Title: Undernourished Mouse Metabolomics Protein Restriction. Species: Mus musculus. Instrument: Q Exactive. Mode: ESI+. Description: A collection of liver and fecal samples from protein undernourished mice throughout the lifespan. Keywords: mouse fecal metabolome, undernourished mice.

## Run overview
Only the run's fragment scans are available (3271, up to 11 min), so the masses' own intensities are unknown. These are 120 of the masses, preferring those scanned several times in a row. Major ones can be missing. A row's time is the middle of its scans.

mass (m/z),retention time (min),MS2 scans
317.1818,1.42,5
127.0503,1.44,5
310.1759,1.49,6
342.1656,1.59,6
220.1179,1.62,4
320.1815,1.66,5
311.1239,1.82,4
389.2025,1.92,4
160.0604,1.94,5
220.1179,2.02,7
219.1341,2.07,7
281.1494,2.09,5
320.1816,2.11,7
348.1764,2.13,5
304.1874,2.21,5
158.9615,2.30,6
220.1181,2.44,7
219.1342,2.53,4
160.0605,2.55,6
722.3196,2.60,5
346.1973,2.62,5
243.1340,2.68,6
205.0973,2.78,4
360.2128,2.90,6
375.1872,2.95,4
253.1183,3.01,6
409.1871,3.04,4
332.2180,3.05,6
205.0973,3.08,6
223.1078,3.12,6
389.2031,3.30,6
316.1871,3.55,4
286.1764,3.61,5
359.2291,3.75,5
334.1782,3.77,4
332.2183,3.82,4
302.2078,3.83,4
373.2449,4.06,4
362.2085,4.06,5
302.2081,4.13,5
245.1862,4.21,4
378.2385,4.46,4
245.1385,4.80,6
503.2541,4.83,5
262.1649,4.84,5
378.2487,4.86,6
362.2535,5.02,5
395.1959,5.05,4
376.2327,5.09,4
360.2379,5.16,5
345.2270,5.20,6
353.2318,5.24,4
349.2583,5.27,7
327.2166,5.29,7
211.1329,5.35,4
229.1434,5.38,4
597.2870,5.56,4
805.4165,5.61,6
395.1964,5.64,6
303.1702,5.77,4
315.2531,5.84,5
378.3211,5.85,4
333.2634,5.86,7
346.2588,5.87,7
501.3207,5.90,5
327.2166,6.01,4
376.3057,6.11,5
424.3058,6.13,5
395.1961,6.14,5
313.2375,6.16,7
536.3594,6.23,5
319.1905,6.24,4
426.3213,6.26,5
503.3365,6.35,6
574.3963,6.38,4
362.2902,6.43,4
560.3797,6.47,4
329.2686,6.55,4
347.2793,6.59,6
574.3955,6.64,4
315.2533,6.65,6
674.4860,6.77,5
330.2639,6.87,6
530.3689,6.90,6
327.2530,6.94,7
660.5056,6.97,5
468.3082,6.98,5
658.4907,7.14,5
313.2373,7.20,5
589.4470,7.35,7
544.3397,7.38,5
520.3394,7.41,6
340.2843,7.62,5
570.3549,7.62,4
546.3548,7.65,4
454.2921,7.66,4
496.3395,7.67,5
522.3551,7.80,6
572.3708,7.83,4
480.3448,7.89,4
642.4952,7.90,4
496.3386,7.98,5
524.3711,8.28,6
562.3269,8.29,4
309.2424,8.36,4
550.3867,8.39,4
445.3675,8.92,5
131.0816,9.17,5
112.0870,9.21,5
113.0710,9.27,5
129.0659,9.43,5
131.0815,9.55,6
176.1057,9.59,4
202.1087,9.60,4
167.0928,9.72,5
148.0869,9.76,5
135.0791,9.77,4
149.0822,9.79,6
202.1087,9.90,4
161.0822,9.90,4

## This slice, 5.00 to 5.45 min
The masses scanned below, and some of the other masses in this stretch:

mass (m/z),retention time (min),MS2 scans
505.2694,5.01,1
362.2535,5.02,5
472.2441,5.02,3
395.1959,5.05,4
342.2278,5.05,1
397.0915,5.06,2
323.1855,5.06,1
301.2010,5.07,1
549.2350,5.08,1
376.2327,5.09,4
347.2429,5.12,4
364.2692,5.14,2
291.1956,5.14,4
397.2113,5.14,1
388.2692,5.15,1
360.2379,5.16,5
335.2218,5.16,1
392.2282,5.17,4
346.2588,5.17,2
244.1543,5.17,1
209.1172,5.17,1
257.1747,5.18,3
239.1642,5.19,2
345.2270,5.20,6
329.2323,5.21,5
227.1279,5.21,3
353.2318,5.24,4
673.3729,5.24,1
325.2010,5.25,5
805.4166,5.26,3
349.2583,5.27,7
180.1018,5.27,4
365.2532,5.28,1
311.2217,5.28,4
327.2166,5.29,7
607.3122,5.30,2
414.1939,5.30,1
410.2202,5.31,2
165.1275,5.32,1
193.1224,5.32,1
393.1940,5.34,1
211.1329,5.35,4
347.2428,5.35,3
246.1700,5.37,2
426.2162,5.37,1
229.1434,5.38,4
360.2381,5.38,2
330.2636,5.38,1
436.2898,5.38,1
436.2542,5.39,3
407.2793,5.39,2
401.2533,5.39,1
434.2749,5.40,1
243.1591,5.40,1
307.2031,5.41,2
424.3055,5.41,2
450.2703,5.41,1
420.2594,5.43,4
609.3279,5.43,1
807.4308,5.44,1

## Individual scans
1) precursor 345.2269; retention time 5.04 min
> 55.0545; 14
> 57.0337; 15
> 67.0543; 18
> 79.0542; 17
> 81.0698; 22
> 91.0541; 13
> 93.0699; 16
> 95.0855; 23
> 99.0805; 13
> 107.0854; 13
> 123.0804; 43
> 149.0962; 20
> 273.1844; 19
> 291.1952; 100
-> Ion C18H33O6+, likely [M+H]+ of C18H32O6; structure open. (p = 0.90).
Possible structures for C18H32O6 [M+H]+ (probability): delta14-10-PhytoF, CCC(O)C=CC1OC(C(O)CCCCCCCC(=O)O)CC1O 0.07; FA 18:2+4O, CCC(O)C1CC(O)C(C=CC(O)CCCCCCCC(=O)O)O1 0.06; delta10-13-PhytoF, CCC1OC(C(O)C=CC(O)CCCCCCCC(=O)O)CC1O 0.04; delta14-9-PhytoF, CCC(O)C=CC(O)C1CC(O)C(CCCCCCCC(=O)O)O1 0.04; other 0.79
Peak assignments: m/z 55.0545 C4H7+; m/z 57.0337 C3H5O+; m/z 67.0543 C5H7+; m/z 79.0542 C6H7+; m/z 81.0698 C6H9+; m/z 91.0541 C7H7+; m/z 93.0699 C7H9+; m/z 95.0855 C7H11+; m/z 99.0805 C6H11O+; m/z 107.0854 C8H11+; m/z 123.0804 C8H11O+; m/z 149.0962 C10H13O+; m/z 273.1844 C18H25O2+; m/z 291.1952 C18H27O3+ (loss of 3 H2O)

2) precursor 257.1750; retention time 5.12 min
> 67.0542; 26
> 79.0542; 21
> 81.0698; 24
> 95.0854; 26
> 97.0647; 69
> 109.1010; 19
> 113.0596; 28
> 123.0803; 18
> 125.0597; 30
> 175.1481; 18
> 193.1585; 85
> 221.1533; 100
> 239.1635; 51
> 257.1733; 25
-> Ion C14H25O4+, likely [M+H]+ of C14H24O4; structure open. (p = 0.92).
Peak assignments: m/z 67.0542 C5H7+; m/z 79.0542 C6H7+; m/z 81.0698 C6H9+; m/z 95.0854 C7H11+; m/z 97.0647 C6H9O+; m/z 109.1010 C8H13+; m/z 113.0596 C6H9O2+; m/z 123.0803 C8H11O+; m/z 125.0597 C7H9O2+; m/z 175.1481 C13H19+; m/z 193.1585 C13H21O+ (loss of CH2O2 + H2O); m/z 221.1533 C14H21O2+ (loss of 2 H2O); m/z 239.1635 C14H23O3+ (loss of H2O); m/z 257.1733 precursor

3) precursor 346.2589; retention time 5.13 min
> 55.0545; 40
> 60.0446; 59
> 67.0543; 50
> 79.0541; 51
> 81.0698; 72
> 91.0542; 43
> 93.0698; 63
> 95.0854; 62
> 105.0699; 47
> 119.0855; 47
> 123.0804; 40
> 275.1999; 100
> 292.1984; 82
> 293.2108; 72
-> Ion formula C18H36NO5+; adduct and structure open. (p = 1.00).
Peak assignments: m/z 55.0545 C4H7+; m/z 67.0543 C5H7+; m/z 79.0541 C6H7+; m/z 81.0698 C6H9+; m/z 91.0542 C7H7+; m/z 93.0698 C7H9+; m/z 95.0854 C7H11+; m/z 105.0699 C8H9+; m/z 119.0855 C9H11+; m/z 123.0804 C8H11O+; m/z 275.1999 C18H27O2+; m/z 293.2108 C18H29O3+ (loss of 2 H2O + NH3)

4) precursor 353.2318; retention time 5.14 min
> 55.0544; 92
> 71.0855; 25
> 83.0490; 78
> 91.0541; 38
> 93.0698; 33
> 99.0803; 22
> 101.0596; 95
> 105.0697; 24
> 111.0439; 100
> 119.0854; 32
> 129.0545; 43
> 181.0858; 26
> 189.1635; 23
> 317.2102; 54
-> Ion formula C20H33O5+; adduct and structure open. (p = 1.00).
Peak assignments: m/z 55.0544 C4H7+; m/z 71.0855 C5H11+; m/z 83.0490 C5H7O+; m/z 91.0541 C7H7+; m/z 93.0698 C7H9+; m/z 99.0803 C6H11O+; m/z 101.0596 C5H9O2+; m/z 105.0697 C8H9+; m/z 111.0439 C6H7O2+; m/z 119.0854 C9H11+; m/z 129.0545 C6H9O3+; m/z 181.0858 C10H13O3+; m/z 189.1635 C14H21+; m/z 317.2102 C20H29O3+ (loss of 2 H2O)

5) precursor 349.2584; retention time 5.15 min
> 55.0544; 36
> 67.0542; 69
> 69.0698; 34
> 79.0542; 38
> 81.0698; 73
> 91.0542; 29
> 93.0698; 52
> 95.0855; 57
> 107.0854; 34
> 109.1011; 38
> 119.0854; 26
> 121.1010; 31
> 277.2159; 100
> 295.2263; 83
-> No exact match. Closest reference: FA 18:1;O2 ([M+H]+ 315.2530), shifted by +34.0055 (+H2O2). 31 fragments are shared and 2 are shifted. That gives C18H36O6 ([M+H]+). The formula is firmer than the structure.
Peak assignments: m/z 55.0544 C4H7+; m/z 67.0542 C5H7+; m/z 69.0698 C5H9+; m/z 79.0542 C6H7+; m/z 81.0698 C6H9+; m/z 91.0542 C7H7+; m/z 93.0698 C7H9+; m/z 95.0855 C7H11+; m/z 107.0854 C8H11+; m/z 109.1011 C8H13+; m/z 119.0854 C9H11+; m/z 121.1010 C9H13+; m/z 295.2263 C18H31O3+ (loss of 3 H2O)

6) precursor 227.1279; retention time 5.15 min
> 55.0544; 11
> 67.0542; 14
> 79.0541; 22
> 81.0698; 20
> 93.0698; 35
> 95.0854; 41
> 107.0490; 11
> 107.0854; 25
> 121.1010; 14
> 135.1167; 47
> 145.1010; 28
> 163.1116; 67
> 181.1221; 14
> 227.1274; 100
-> Ion formula C12H19O4+; adduct and structure open. (p = 1.00).
Peak assignments: m/z 55.0544 C4H7+; m/z 67.0542 C5H7+; m/z 79.0541 C6H7+; m/z 81.0698 C6H9+; m/z 93.0698 C7H9+; m/z 95.0854 C7H11+; m/z 107.0490 C7H7O+; m/z 107.0854 C8H11+; m/z 121.1010 C9H13+; m/z 135.1167 C10H15+ (loss of C2H4O4); m/z 145.1010 C11H13+; m/z 163.1116 C11H15O+ (loss of CH2O2 + H2O); m/z 181.1221 C11H17O2+ (loss of CH2O2); m/z 227.1274 precursor

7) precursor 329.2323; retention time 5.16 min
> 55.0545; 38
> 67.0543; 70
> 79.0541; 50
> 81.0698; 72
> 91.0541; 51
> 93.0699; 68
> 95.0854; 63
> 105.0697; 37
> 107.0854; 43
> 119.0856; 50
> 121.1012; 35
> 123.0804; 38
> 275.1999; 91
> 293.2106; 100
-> Ion formula C18H33O5+; adduct and structure open. (p = 1.00).
Peak assignments: m/z 55.0545 C4H7+; m/z 67.0543 C5H7+; m/z 79.0541 C6H7+; m/z 81.0698 C6H9+; m/z 91.0541 C7H7+; m/z 93.0699 C7H9+; m/z 95.0854 C7H11+; m/z 105.0697 C8H9+; m/z 107.0854 C8H11+; m/z 119.0856 C9H11+; m/z 121.1012 C9H13+; m/z 123.0804 C8H11O+; m/z 275.1999 C18H27O2+ (loss of 3 H2O); m/z 293.2106 C18H29O3+ (loss of 2 H2O)

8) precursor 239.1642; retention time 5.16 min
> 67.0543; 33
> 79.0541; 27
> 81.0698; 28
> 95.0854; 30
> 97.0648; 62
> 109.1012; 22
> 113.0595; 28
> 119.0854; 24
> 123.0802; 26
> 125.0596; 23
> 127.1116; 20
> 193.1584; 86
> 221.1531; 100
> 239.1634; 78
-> Comes out with scan 2, and together they fit one molecule, C14H24O4, as [M+H]+ there and [M+H-H2O]+ here. The ion is then C14H23O3+.
Peak assignments: m/z 67.0543 C5H7+; m/z 79.0541 C6H7+; m/z 81.0698 C6H9+; m/z 95.0854 C7H11+; m/z 97.0648 C6H9O+; m/z 109.1012 C8H13+; m/z 113.0595 C6H9O2+; m/z 119.0854 C9H11+; m/z 123.0802 C8H11O+; m/z 125.0596 C7H9O2+; m/z 127.1116 C8H15O+; m/z 193.1584 C13H21O+ (loss of CH2O2); m/z 221.1531 C14H21O2+ (loss of H2O); m/z 239.1634 precursor

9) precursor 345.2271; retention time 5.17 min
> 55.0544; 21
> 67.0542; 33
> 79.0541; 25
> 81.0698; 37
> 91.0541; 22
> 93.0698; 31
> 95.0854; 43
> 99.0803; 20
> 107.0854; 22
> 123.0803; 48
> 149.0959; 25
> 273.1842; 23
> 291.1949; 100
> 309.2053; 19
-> Ion C18H33O6+, likely [M+H]+ of C18H32O6; structure open. (p = 0.90).
Possible structures for C18H32O6 [M+H]+ (probability): delta14-10-PhytoF, CCC(O)C=CC1OC(C(O)CCCCCCCC(=O)O)CC1O 0.07; FA 18:2+4O, CCC(O)C1CC(O)C(C=CC(O)CCCCCCCC(=O)O)O1 0.06; delta10-13-PhytoF, CCC1OC(C(O)C=CC(O)CCCCCCCC(=O)O)CC1O 0.04; delta14-9-PhytoF, CCC(O)C=CC(O)C1CC(O)C(CCCCCCCC(=O)O)O1 0.04; other 0.79
Peak assignments: m/z 55.0544 C4H7+; m/z 67.0542 C5H7+; m/z 79.0541 C6H7+; m/z 81.0698 C6H9+; m/z 91.0541 C7H7+; m/z 93.0698 C7H9+; m/z 95.0854 C7H11+; m/z 99.0803 C6H11O+; m/z 107.0854 C8H11+; m/z 123.0803 C8H11O+; m/z 149.0959 C10H13O+; m/z 273.1842 C18H25O2+; m/z 291.1949 C18H27O3+ (loss of 3 H2O); m/z 309.2053 C18H29O4+ (loss of 2 H2O)

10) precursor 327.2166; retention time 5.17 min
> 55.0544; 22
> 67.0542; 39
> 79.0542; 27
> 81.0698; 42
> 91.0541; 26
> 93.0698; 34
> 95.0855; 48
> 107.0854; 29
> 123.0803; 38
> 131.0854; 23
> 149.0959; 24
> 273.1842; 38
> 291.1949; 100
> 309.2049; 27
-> Ion formula C18H31O5+; adduct and structure open. (p = 1.00).
Peak assignments: m/z 55.0544 C4H7+; m/z 67.0542 C5H7+; m/z 79.0542 C6H7+; m/z 81.0698 C6H9+; m/z 91.0541 C7H7+; m/z 93.0698 C7H9+; m/z 95.0855 C7H11+; m/z 107.0854 C8H11+; m/z 123.0803 C8H11O+; m/z 131.0854 C10H11+; m/z 149.0959 C10H13O+; m/z 273.1842 C18H25O2+ (loss of 3 H2O); m/z 291.1949 C18H27O3+ (loss of 2 H2O); m/z 309.2049 C18H29O4+ (loss of H2O)

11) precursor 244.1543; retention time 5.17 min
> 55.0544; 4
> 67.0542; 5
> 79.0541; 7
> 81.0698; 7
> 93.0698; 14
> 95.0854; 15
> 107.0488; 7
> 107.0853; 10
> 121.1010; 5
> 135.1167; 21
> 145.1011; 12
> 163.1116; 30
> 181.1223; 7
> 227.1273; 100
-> Ion formula C12H22NO4+; adduct and structure open. (p = 1.00).
Peak assignments: m/z 55.0544 C4H7+; m/z 67.0542 C5H7+; m/z 79.0541 C6H7+; m/z 81.0698 C6H9+; m/z 93.0698 C7H9+; m/z 95.0854 C7H11+; m/z 107.0488 C7H7O+; m/z 107.0853 C8H11+; m/z 121.1010 C9H13+; m/z 135.1167 C10H15+; m/z 145.1011 C11H13+; m/z 163.1116 C11H15O+; m/z 181.1223 C11H17O2+ (loss of CH5NO2); m/z 227.1273 C12H19O4+ (loss of NH3)

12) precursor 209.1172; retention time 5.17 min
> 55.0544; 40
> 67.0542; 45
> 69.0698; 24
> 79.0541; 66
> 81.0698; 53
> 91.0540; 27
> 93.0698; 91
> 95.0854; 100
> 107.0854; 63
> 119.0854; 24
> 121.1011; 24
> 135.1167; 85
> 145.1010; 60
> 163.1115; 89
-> Ion formula C12H17O3+; adduct and structure open. (p = 1.00).
Peak assignments: m/z 55.0544 C4H7+; m/z 67.0542 C5H7+; m/z 69.0698 C5H9+; m/z 79.0541 C6H7+; m/z 81.0698 C6H9+; m/z 91.0540 C7H7+; m/z 93.0698 C7H9+; m/z 95.0854 C7H11+; m/z 107.0854 C8H11+; m/z 119.0854 C9H11+ (loss of C3H6O3); m/z 121.1011 C9H13+ (loss of C3H4O3); m/z 135.1167 C10H15+ (loss of C2H2O3); m/z 145.1010 C11H13+ (loss of CH2O2 + H2O); m/z 163.1115 C11H15O+ (loss of CH2O2)

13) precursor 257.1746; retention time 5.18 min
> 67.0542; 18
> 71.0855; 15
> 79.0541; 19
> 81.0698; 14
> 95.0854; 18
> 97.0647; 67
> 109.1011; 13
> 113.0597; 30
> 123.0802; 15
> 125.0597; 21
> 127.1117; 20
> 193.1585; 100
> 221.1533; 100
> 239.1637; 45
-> Ion C14H25O4+, likely [M+H]+ of C14H24O4; structure open. (p = 0.93).
Peak assignments: m/z 67.0542 C5H7+; m/z 71.0855 C5H11+; m/z 79.0541 C6H7+; m/z 81.0698 C6H9+; m/z 95.0854 C7H11+; m/z 97.0647 C6H9O+; m/z 109.1011 C8H13+; m/z 113.0597 C6H9O2+; m/z 123.0802 C8H11O+; m/z 125.0597 C7H9O2+; m/z 127.1117 C8H15O+; m/z 193.1585 C13H21O+ (loss of CH2O2 + H2O); m/z 221.1533 C14H21O2+ (loss of 2 H2O); m/z 239.1637 C14H23O3+ (loss of H2O)

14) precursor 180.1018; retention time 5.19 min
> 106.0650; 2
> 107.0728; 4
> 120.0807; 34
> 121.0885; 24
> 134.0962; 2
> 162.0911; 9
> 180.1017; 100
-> Ion formula C10H14NO2+; adduct and structure open. (p = 1.00). Class: Pyridines and derivatives. Possibly formed in the source.
Peak assignments: m/z 106.0650 C7H8N+ (loss of C3H6O2); m/z 107.0728 C7H9N+•; m/z 120.0807 C8H10N+ (loss of C2H4O2); m/z 121.0885 C8H11N+•; m/z 134.0962 C9H12N+ (loss of CH2O2); m/z 162.0911 C10H12NO+ (loss of H2O); m/z 180.1017 precursor

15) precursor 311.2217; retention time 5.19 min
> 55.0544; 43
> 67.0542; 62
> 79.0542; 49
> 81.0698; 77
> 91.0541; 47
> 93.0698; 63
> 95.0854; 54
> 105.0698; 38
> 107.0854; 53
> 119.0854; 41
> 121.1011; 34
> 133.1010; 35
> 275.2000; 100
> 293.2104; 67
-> Ion formula C18H31O4+; adduct and structure open. (p = 1.00).
Peak assignments: m/z 55.0544 C4H7+; m/z 67.0542 C5H7+; m/z 79.0542 C6H7+; m/z 81.0698 C6H9+; m/z 91.0541 C7H7+; m/z 93.0698 C7H9+; m/z 95.0854 C7H11+; m/z 105.0698 C8H9+; m/z 107.0854 C8H11+; m/z 119.0854 C9H11+; m/z 121.1011 C9H13+; m/z 133.1010 C10H13+; m/z 275.2000 C18H27O2+ (loss of 2 H2O); m/z 293.2104 C18H29O3+ (loss of H2O)

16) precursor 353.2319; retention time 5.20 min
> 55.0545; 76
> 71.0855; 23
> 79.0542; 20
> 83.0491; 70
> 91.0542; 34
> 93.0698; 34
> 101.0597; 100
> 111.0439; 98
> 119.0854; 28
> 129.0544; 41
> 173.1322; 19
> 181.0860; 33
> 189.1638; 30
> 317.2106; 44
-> Ion formula C20H33O5+; adduct and structure open. (p = 1.00).
Peak assignments: m/z 55.0545 C4H7+; m/z 71.0855 C5H11+; m/z 79.0542 C6H7+; m/z 83.0491 C5H7O+; m/z 91.0542 C7H7+; m/z 93.0698 C7H9+; m/z 101.0597 C5H9O2+; m/z 111.0439 C6H7O2+; m/z 119.0854 C9H11+; m/z 129.0544 C6H9O3+; m/z 173.1322 C13H17+; m/z 181.0860 C10H13O3+; m/z 189.1638 C14H21+; m/z 317.2106 C20H29O3+ (loss of 2 H2O)

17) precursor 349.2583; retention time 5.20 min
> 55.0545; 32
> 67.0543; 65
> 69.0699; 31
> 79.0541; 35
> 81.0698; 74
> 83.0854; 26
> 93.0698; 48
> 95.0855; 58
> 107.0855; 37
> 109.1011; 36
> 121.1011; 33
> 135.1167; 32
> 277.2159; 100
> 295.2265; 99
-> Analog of FA 18:1;O2; mass difference +34.0055, +H2O2. 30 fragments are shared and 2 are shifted. Ion C18H37O6+, neutral C18H36O6. The link is tentative.
Peak assignments: m/z 55.0545 C4H7+; m/z 67.0543 C5H7+; m/z 69.0699 C5H9+; m/z 79.0541 C6H7+; m/z 81.0698 C6H9+; m/z 83.0854 C6H11+; m/z 93.0698 C7H9+; m/z 95.0855 C7H11+; m/z 107.0855 C8H11+; m/z 109.1011 C8H13+; m/z 121.1011 C9H13+; m/z 135.1167 C10H15+; m/z 295.2265 C18H31O3+ (loss of 3 H2O)

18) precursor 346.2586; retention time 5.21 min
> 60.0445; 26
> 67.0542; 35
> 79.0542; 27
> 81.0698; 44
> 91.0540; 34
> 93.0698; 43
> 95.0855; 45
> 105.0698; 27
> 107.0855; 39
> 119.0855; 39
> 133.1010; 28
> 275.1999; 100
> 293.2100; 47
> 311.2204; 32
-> Ion formula C18H36NO5+; adduct and structure open. (p = 0.98).
Peak assignments: m/z 67.0542 C5H7+; m/z 79.0542 C6H7+; m/z 81.0698 C6H9+; m/z 91.0540 C7H7+; m/z 93.0698 C7H9+; m/z 95.0855 C7H11+; m/z 105.0698 C8H9+; m/z 107.0855 C8H11+; m/z 119.0855 C9H11+; m/z 133.1010 C10H13+; m/z 275.1999 C18H27O2+; m/z 293.2100 C18H29O3+ (loss of 2 H2O + NH3); m/z 311.2204 C18H31O4+ (loss of H2O + NH3)

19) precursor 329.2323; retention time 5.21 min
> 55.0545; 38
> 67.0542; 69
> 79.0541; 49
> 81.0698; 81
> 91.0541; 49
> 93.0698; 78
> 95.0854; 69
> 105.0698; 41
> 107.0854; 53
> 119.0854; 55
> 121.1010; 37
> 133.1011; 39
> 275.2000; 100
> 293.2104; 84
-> Ion formula C18H33O5+; adduct and structure open. (p = 1.00).
Peak assignments: m/z 55.0545 C4H7+; m/z 67.0542 C5H7+; m/z 79.0541 C6H7+; m/z 81.0698 C6H9+; m/z 91.0541 C7H7+; m/z 93.0698 C7H9+; m/z 95.0854 C7H11+; m/z 105.0698 C8H9+; m/z 107.0854 C8H11+; m/z 119.0854 C9H11+; m/z 121.1010 C9H13+; m/z 133.1011 C10H13+; m/z 275.2000 C18H27O2+ (loss of 3 H2O); m/z 293.2104 C18H29O3+ (loss of 2 H2O)

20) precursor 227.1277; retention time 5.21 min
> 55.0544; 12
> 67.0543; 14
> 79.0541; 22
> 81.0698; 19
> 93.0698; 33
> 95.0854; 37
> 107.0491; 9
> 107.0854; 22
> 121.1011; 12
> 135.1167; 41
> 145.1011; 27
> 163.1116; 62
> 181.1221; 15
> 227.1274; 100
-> Ion formula C12H19O4+; adduct and structure open. (p = 1.00).
Peak assignments: m/z 55.0544 C4H7+; m/z 67.0543 C5H7+; m/z 79.0541 C6H7+; m/z 81.0698 C6H9+; m/z 93.0698 C7H9+; m/z 95.0854 C7H11+; m/z 107.0491 C7H7O+; m/z 107.0854 C8H11+; m/z 121.1011 C9H13+; m/z 135.1167 C10H15+ (loss of C2H4O4); m/z 145.1011 C11H13+; m/z 163.1116 C11H15O+ (loss of CH2O2 + H2O); m/z 181.1221 C11H17O2+ (loss of CH2O2); m/z 227.1274 precursor

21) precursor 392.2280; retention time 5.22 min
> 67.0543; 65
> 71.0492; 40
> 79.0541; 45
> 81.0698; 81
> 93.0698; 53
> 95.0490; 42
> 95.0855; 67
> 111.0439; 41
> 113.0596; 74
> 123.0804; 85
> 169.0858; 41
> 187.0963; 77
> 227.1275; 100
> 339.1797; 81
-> Best ion formula, uncertain: C18H34NO8+. (p = 0.65).
Peak assignments: m/z 67.0543 C5H7+; m/z 71.0492 C4H7O+; m/z 79.0541 C6H7+; m/z 81.0698 C6H9+; m/z 93.0698 C7H9+; m/z 95.0490 C6H7O+; m/z 95.0855 C7H11+; m/z 111.0439 C6H7O2+; m/z 113.0596 C6H9O2+; m/z 123.0804 C8H11O+; m/z 169.0858 C9H13O3+; m/z 187.0963 C9H15O4+; m/z 227.1275 C12H19O4+; m/z 339.1797 C18H27O6+ (loss of 2 H2O + NH3)

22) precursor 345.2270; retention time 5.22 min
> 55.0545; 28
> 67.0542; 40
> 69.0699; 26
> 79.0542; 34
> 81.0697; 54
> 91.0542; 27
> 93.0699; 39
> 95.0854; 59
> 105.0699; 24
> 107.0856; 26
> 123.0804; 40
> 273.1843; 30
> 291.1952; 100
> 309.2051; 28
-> Ion C18H33O6+, likely [M+H]+ of C18H32O6; structure open. (p = 0.90).
Possible structures for C18H32O6 [M+H]+ (probability): delta14-10-PhytoF, CCC(O)C=CC1OC(C(O)CCCCCCCC(=O)O)CC1O 0.07; FA 18:2+4O, CCC(O)C1CC(O)C(C=CC(O)CCCCCCCC(=O)O)O1 0.06; delta10-13-PhytoF, CCC1OC(C(O)C=CC(O)CCCCCCCC(=O)O)CC1O 0.04; delta14-9-PhytoF, CCC(O)C=CC(O)C1CC(O)C(CCCCCCCC(=O)O)O1 0.04; other 0.79
Peak assignments: m/z 55.0545 C4H7+; m/z 67.0542 C5H7+; m/z 69.0699 C5H9+; m/z 79.0542 C6H7+; m/z 81.0697 C6H9+; m/z 91.0542 C7H7+; m/z 93.0699 C7H9+; m/z 95.0854 C7H11+; m/z 105.0699 C8H9+; m/z 107.0856 C8H11+; m/z 123.0804 C8H11O+; m/z 273.1843 C18H25O2+; m/z 291.1952 C18H27O3+ (loss of 3 H2O); m/z 309.2051 C18H29O4+ (loss of 2 H2O)

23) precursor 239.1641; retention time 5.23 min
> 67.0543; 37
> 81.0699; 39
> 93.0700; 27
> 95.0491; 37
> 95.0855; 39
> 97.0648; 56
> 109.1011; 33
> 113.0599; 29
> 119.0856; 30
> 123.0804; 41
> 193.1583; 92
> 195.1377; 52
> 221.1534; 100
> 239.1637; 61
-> Elutes with scan 2, and the two masses fit one molecule, C14H24O4, as [M+H]+ there and [M+H-H2O]+ here. So this ion is probably C14H23O3+.
Peak assignments: m/z 67.0543 C5H7+; m/z 81.0699 C6H9+; m/z 93.0700 C7H9+; m/z 95.0491 C6H7O+; m/z 95.0855 C7H11+; m/z 97.0648 C6H9O+; m/z 109.1011 C8H13+; m/z 113.0599 C6H9O2+; m/z 119.0856 C9H11+; m/z 123.0804 C8H11O+; m/z 193.1583 C13H21O+ (loss of CH2O2); m/z 195.1377 C12H19O2+ (loss of C2H4O); m/z 221.1534 C14H21O2+ (loss of H2O); m/z 239.1637 precursor

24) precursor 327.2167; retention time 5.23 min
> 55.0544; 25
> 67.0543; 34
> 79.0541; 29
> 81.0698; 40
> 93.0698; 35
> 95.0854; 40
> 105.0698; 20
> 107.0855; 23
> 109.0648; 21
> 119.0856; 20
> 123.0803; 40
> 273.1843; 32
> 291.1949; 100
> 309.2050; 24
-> Ion formula C18H31O5+; adduct and structure open. (p = 1.00).
Peak assignments: m/z 55.0544 C4H7+; m/z 67.0543 C5H7+; m/z 79.0541 C6H7+; m/z 81.0698 C6H9+; m/z 93.0698 C7H9+; m/z 95.0854 C7H11+; m/z 105.0698 C8H9+; m/z 107.0855 C8H11+; m/z 109.0648 C7H9O+; m/z 119.0856 C9H11+; m/z 123.0803 C8H11O+; m/z 273.1843 C18H25O2+ (loss of 3 H2O); m/z 291.1949 C18H27O3+ (loss of 2 H2O); m/z 309.2050 C18H29O4+ (loss of H2O)

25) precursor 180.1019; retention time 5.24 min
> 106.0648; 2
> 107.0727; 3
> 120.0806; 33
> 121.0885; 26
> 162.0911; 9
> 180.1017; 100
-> Ion formula C10H14NO2+; adduct and structure open. (p = 1.00). Class: Pyridines and derivatives. Possibly formed in the source.
Peak assignments: m/z 106.0648 C7H8N+ (loss of C3H6O2); m/z 120.0806 C8H10N+ (loss of C2H4O2); m/z 121.0885 C8H11N+•; m/z 162.0911 C10H12NO+ (loss of H2O); m/z 180.1017 precursor

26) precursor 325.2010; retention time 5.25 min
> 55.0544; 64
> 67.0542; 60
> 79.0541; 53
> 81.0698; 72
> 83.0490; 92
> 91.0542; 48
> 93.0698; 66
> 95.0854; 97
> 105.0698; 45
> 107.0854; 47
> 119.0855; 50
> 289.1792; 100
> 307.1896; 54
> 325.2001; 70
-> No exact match. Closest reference: FA 18:2;O3 ([M+H-H2O]+ 311.2217), shifted by +13.9793 (+O -H2). (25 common, 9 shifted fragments) That gives C18H29O5+. Suggests CH2 oxidized to a carbonyl. The formula is firmer than the structure.
Peak assignments: m/z 55.0544 C4H7+; m/z 67.0542 C5H7+; m/z 79.0541 C6H7+; m/z 81.0698 C6H9+; m/z 83.0490 C5H7O+; m/z 91.0542 C7H7+; m/z 93.0698 C7H9+; m/z 95.0854 C7H11+; m/z 105.0698 C8H9+; m/z 107.0854 C8H11+; m/z 119.0855 C9H11+; m/z 289.1792 C18H25O3+ (loss of 2 H2O); m/z 307.1896 C18H27O4+ (loss of H2O); m/z 325.2001 precursor

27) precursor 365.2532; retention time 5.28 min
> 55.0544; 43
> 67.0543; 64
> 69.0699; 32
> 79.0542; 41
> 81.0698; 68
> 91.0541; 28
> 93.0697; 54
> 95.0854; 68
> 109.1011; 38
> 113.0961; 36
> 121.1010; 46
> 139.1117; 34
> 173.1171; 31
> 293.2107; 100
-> Ion C18H37O7+, likely [M+H]+ of C18H36O7; structure open. (p = 0.99).
Possible structures for C18H36O7 [M+H]+ (probability): CCCCCC(O)C(O)C(O)C(O)C(O)CCCCCCCC(=O)O (in silico) 0.08; 9,10,12,13,18-pentahydroxyoctadecanoic acid, O=C(O)CCCCCCCC(O)C(O)CC(O)C(O)CCCCCO 0.04; other 0.88
Peak assignments: m/z 55.0544 C4H7+; m/z 67.0543 C5H7+; m/z 69.0699 C5H9+; m/z 79.0542 C6H7+; m/z 81.0698 C6H9+; m/z 91.0541 C7H7+; m/z 93.0697 C7H9+; m/z 95.0854 C7H11+; m/z 109.1011 C8H13+; m/z 113.0961 C7H13O+; m/z 121.1010 C9H13+; m/z 139.1117 C9H15O+; m/z 173.1171 C9H17O3+; m/z 293.2107 C18H29O3+

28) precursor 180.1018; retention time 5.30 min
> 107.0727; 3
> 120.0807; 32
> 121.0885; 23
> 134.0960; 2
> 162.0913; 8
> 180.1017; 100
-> Ion formula C10H14NO2+; adduct and structure open. (p = 1.00). Class: Pyridines and derivatives.
Peak assignments: m/z 120.0807 C8H10N+ (loss of C2H4O2); m/z 121.0885 C8H11N+•; m/z 134.0960 C9H12N+ (loss of CH2O2); m/z 162.0913 C10H12NO+ (loss of H2O); m/z 180.1017 precursor

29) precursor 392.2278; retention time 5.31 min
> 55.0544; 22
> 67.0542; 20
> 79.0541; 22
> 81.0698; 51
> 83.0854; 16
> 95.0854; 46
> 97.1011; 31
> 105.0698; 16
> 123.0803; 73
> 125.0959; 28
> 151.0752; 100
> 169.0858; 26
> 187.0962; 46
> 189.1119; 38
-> Ion C18H34NO8+, likely [M+NH4]+ of C18H30O8; structure open. (p = 0.88).
Possible structures for C18H30O8 [M+NH4]+ (probability): 9-(8-carboxyoctanoylperoxy)-9-oxononanoic acid, O=C(O)CCCCCCCC(=O)OOC(=O)CCCCCCCC(=O)O 0.15; other 0.85
Peak assignments: m/z 55.0544 C4H7+; m/z 67.0542 C5H7+; m/z 79.0541 C6H7+; m/z 81.0698 C6H9+; m/z 83.0854 C6H11+; m/z 95.0854 C7H11+; m/z 97.1011 C7H13+; m/z 105.0698 C8H9+; m/z 123.0803 C8H11O+; m/z 125.0959 C8H13O+; m/z 151.0752 C9H11O2+; m/z 169.0858 C9H13O3+; m/z 187.0962 C9H15O4+; m/z 189.1119 C9H17O4+

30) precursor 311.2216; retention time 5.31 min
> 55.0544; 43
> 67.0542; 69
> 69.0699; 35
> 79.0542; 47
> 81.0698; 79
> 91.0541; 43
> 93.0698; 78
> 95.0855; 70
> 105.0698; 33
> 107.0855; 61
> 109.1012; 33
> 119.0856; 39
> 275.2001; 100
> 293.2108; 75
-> Ion formula C18H31O4+; adduct and structure open. (p = 1.00).
Peak assignments: m/z 55.0544 C4H7+; m/z 67.0542 C5H7+; m/z 69.0699 C5H9+; m/z 79.0542 C6H7+; m/z 81.0698 C6H9+; m/z 91.0541 C7H7+; m/z 93.0698 C7H9+; m/z 95.0855 C7H11+; m/z 105.0698 C8H9+; m/z 107.0855 C8H11+; m/z 109.1012 C8H13+; m/z 119.0856 C9H11+; m/z 275.2001 C18H27O2+ (loss of 2 H2O); m/z 293.2108 C18H29O3+ (loss of H2O)

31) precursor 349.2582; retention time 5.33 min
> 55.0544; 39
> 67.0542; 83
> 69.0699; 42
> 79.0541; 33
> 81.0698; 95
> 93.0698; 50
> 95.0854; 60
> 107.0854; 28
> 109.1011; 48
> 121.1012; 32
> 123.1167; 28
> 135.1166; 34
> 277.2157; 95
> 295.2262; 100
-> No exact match. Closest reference: FA 18:1;O2 ([M+H]+ 315.2530), shifted by +34.0055 (+H2O2). (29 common, 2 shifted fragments) Ion C18H37O6+, neutral C18H36O6. The formula is firmer than the structure.
Peak assignments: m/z 55.0544 C4H7+; m/z 67.0542 C5H7+; m/z 69.0699 C5H9+; m/z 79.0541 C6H7+; m/z 81.0698 C6H9+; m/z 93.0698 C7H9+; m/z 95.0854 C7H11+; m/z 107.0854 C8H11+; m/z 109.1011 C8H13+; m/z 121.1012 C9H13+; m/z 123.1167 C9H15+; m/z 135.1166 C10H15+; m/z 295.2262 C18H31O3+ (loss of 3 H2O)

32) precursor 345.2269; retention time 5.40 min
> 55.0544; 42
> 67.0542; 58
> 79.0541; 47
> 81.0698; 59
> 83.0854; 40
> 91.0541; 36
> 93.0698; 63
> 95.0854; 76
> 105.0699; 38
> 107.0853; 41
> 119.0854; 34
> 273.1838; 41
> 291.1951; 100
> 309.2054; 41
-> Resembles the [M+H-H2O]+ spectrum of FA 18:2;O3 (m/z 311.2217); the precursor differs by +H2O2. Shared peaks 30, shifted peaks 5. Ion formula C18H33O6+. The formula is firmer than the structure.
Peak assignments: m/z 55.0544 C4H7+; m/z 67.0542 C5H7+; m/z 79.0541 C6H7+; m/z 81.0698 C6H9+; m/z 83.0854 C6H11+; m/z 91.0541 C7H7+; m/z 93.0698 C7H9+; m/z 95.0854 C7H11+; m/z 105.0699 C8H9+; m/z 107.0853 C8H11+; m/z 119.0854 C9H11+; m/z 273.1838 C18H25O2+; m/z 291.1951 C18H27O3+ (loss of 3 H2O); m/z 309.2054 C18H29O4+ (loss of 2 H2O)

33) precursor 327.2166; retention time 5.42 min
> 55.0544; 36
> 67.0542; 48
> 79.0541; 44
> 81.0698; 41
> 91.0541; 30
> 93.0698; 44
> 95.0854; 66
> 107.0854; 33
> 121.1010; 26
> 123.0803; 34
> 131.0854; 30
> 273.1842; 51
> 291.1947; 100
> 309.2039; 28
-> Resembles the [M+H-H2O]+ spectrum of FA 18:2;O3 (m/z 311.2217); the precursor differs by +O. (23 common, 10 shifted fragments) That gives C18H31O5+. The scaffold is a hypothesis.
Peak assignments: m/z 55.0544 C4H7+; m/z 67.0542 C5H7+; m/z 79.0541 C6H7+; m/z 81.0698 C6H9+; m/z 91.0541 C7H7+; m/z 93.0698 C7H9+; m/z 95.0854 C7H11+; m/z 107.0854 C8H11+; m/z 121.1010 C9H13+; m/z 123.0803 C8H11O+; m/z 131.0854 C10H11+; m/z 273.1842 C18H25O2+ (loss of 3 H2O); m/z 291.1947 C18H27O3+ (loss of 2 H2O)

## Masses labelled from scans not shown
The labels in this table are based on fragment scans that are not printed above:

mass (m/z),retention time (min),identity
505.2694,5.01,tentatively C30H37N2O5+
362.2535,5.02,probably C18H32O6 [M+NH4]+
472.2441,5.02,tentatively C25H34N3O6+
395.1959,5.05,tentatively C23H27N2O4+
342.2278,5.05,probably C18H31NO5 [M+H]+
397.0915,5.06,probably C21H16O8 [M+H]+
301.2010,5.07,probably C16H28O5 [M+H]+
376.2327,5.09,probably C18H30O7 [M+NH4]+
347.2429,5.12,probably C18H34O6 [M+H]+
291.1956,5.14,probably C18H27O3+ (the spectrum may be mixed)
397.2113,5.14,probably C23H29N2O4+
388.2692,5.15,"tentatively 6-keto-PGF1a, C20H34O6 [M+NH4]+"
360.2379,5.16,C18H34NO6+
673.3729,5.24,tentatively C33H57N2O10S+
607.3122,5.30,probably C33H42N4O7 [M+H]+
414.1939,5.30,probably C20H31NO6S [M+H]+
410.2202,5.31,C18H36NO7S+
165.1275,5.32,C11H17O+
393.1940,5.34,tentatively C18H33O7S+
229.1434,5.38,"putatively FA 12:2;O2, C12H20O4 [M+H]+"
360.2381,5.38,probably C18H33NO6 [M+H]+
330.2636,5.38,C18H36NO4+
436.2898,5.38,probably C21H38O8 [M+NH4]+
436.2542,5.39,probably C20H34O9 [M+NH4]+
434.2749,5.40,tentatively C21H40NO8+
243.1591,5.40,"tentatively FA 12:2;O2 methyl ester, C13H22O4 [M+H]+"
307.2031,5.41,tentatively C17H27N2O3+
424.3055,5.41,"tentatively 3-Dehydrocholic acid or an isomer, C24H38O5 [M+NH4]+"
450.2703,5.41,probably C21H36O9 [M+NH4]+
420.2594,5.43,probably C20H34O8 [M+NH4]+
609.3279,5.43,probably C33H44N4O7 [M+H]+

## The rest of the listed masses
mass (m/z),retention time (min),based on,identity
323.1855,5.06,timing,probably [M+H-2H2O]+ of the molecule that gives 376.2327 (C18H30O7)
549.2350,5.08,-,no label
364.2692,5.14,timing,probably [M+NH4]+ of the molecule that gives 347.2429 (C18H34O6)
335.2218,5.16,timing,probably [M+H-2H2O]+ of the molecule that gives 388.2692 (tentatively 6-keto-PGF1a)
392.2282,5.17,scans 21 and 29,probably C18H30O8 [M+NH4]+
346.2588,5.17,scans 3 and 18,C18H36NO5+
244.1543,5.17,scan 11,C12H22NO4+
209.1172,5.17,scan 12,C12H17O3+
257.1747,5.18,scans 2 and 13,probably C14H24O4 [M+H]+
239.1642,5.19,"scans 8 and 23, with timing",probably [M+H-H2O]+ of the molecule that gives 257.1747 (C14H24O4)
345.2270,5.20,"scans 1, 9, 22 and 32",probably C18H32O6 [M+H]+
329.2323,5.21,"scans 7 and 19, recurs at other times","C18H33O5+ (perhaps background, or a peak's tail)"
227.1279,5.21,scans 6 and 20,C12H19O4+
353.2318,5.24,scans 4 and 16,C20H33O5+
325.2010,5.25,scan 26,C18H29O5+
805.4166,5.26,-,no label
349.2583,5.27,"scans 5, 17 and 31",probably C18H36O6 [M+H]+
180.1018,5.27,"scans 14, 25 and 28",C10H14NO2+
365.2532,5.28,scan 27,probably C18H36O7 [M+H]+
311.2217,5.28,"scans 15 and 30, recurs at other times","C18H31O4+ (perhaps background, or a peak's tail)"
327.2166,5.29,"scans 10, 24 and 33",C18H31O5+
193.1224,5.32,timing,probably [M+H-2H2O]+ of the molecule that gives 229.1434 (putatively FA 12:2;O2)
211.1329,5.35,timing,probably [M+H-H2O]+ of the molecule that gives 229.1434 (putatively FA 12:2;O2)
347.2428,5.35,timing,probably [M+H-H2O]+ of the molecule that gives 365.2532 (C18H36O7)
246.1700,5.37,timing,probably [M+NH4]+ of the molecule that gives 229.1434 (putatively FA 12:2;O2)
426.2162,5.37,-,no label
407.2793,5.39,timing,probably [M+H]+ of the molecule that gives 424.3055 (tentatively 3-Dehydrocholic acid or an isomer)
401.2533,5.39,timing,probably [M+H-H2O]+ of the molecule that gives 436.2898 (C21H38O8)
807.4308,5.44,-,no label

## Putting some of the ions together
- At 5.09 min, 2 masses probably come from one molecule, C18H30O7: 376.2327 [M+NH4]+ and 323.1855 [M+H-2H2O]+.
- At 5.12 min, 2 masses probably come from one molecule, C18H34O6: 347.2429 [M+H]+ and 364.2692 [M+NH4]+.
- At 5.15 min, 2 masses probably come from one molecule, tentatively 6-keto-PGF1a (C20H34O6): 388.2692 [M+NH4]+ and 335.2218 [M+H-2H2O]+.
- At 5.18 min, 2 masses probably come from one molecule, C14H24O4: 257.1747 [M+H]+ and 239.1642 [M+H-H2O]+.
- At 5.28 min, 2 masses probably come from one molecule, C18H36O7: 365.2532 [M+H]+ and 347.2428 [M+H-H2O]+.
- At 5.38 min, 4 masses probably come from one molecule, putatively FA 12:2;O2 (C12H20O4): 229.1434 [M+H]+, 246.1700 [M+NH4]+, 211.1329 [M+H-H2O]+ and 193.1224 [M+H-2H2O]+.
- At 5.38 min, 2 masses probably come from one molecule, C21H38O8: 436.2898 [M+NH4]+ and 401.2533 [M+H-H2O]+.
- At 5.41 min, 2 masses probably come from one molecule, tentatively 3-Dehydrocholic acid or an isomer (C24H38O5): 424.3055 [M+NH4]+ and 407.2793 [M+H]+.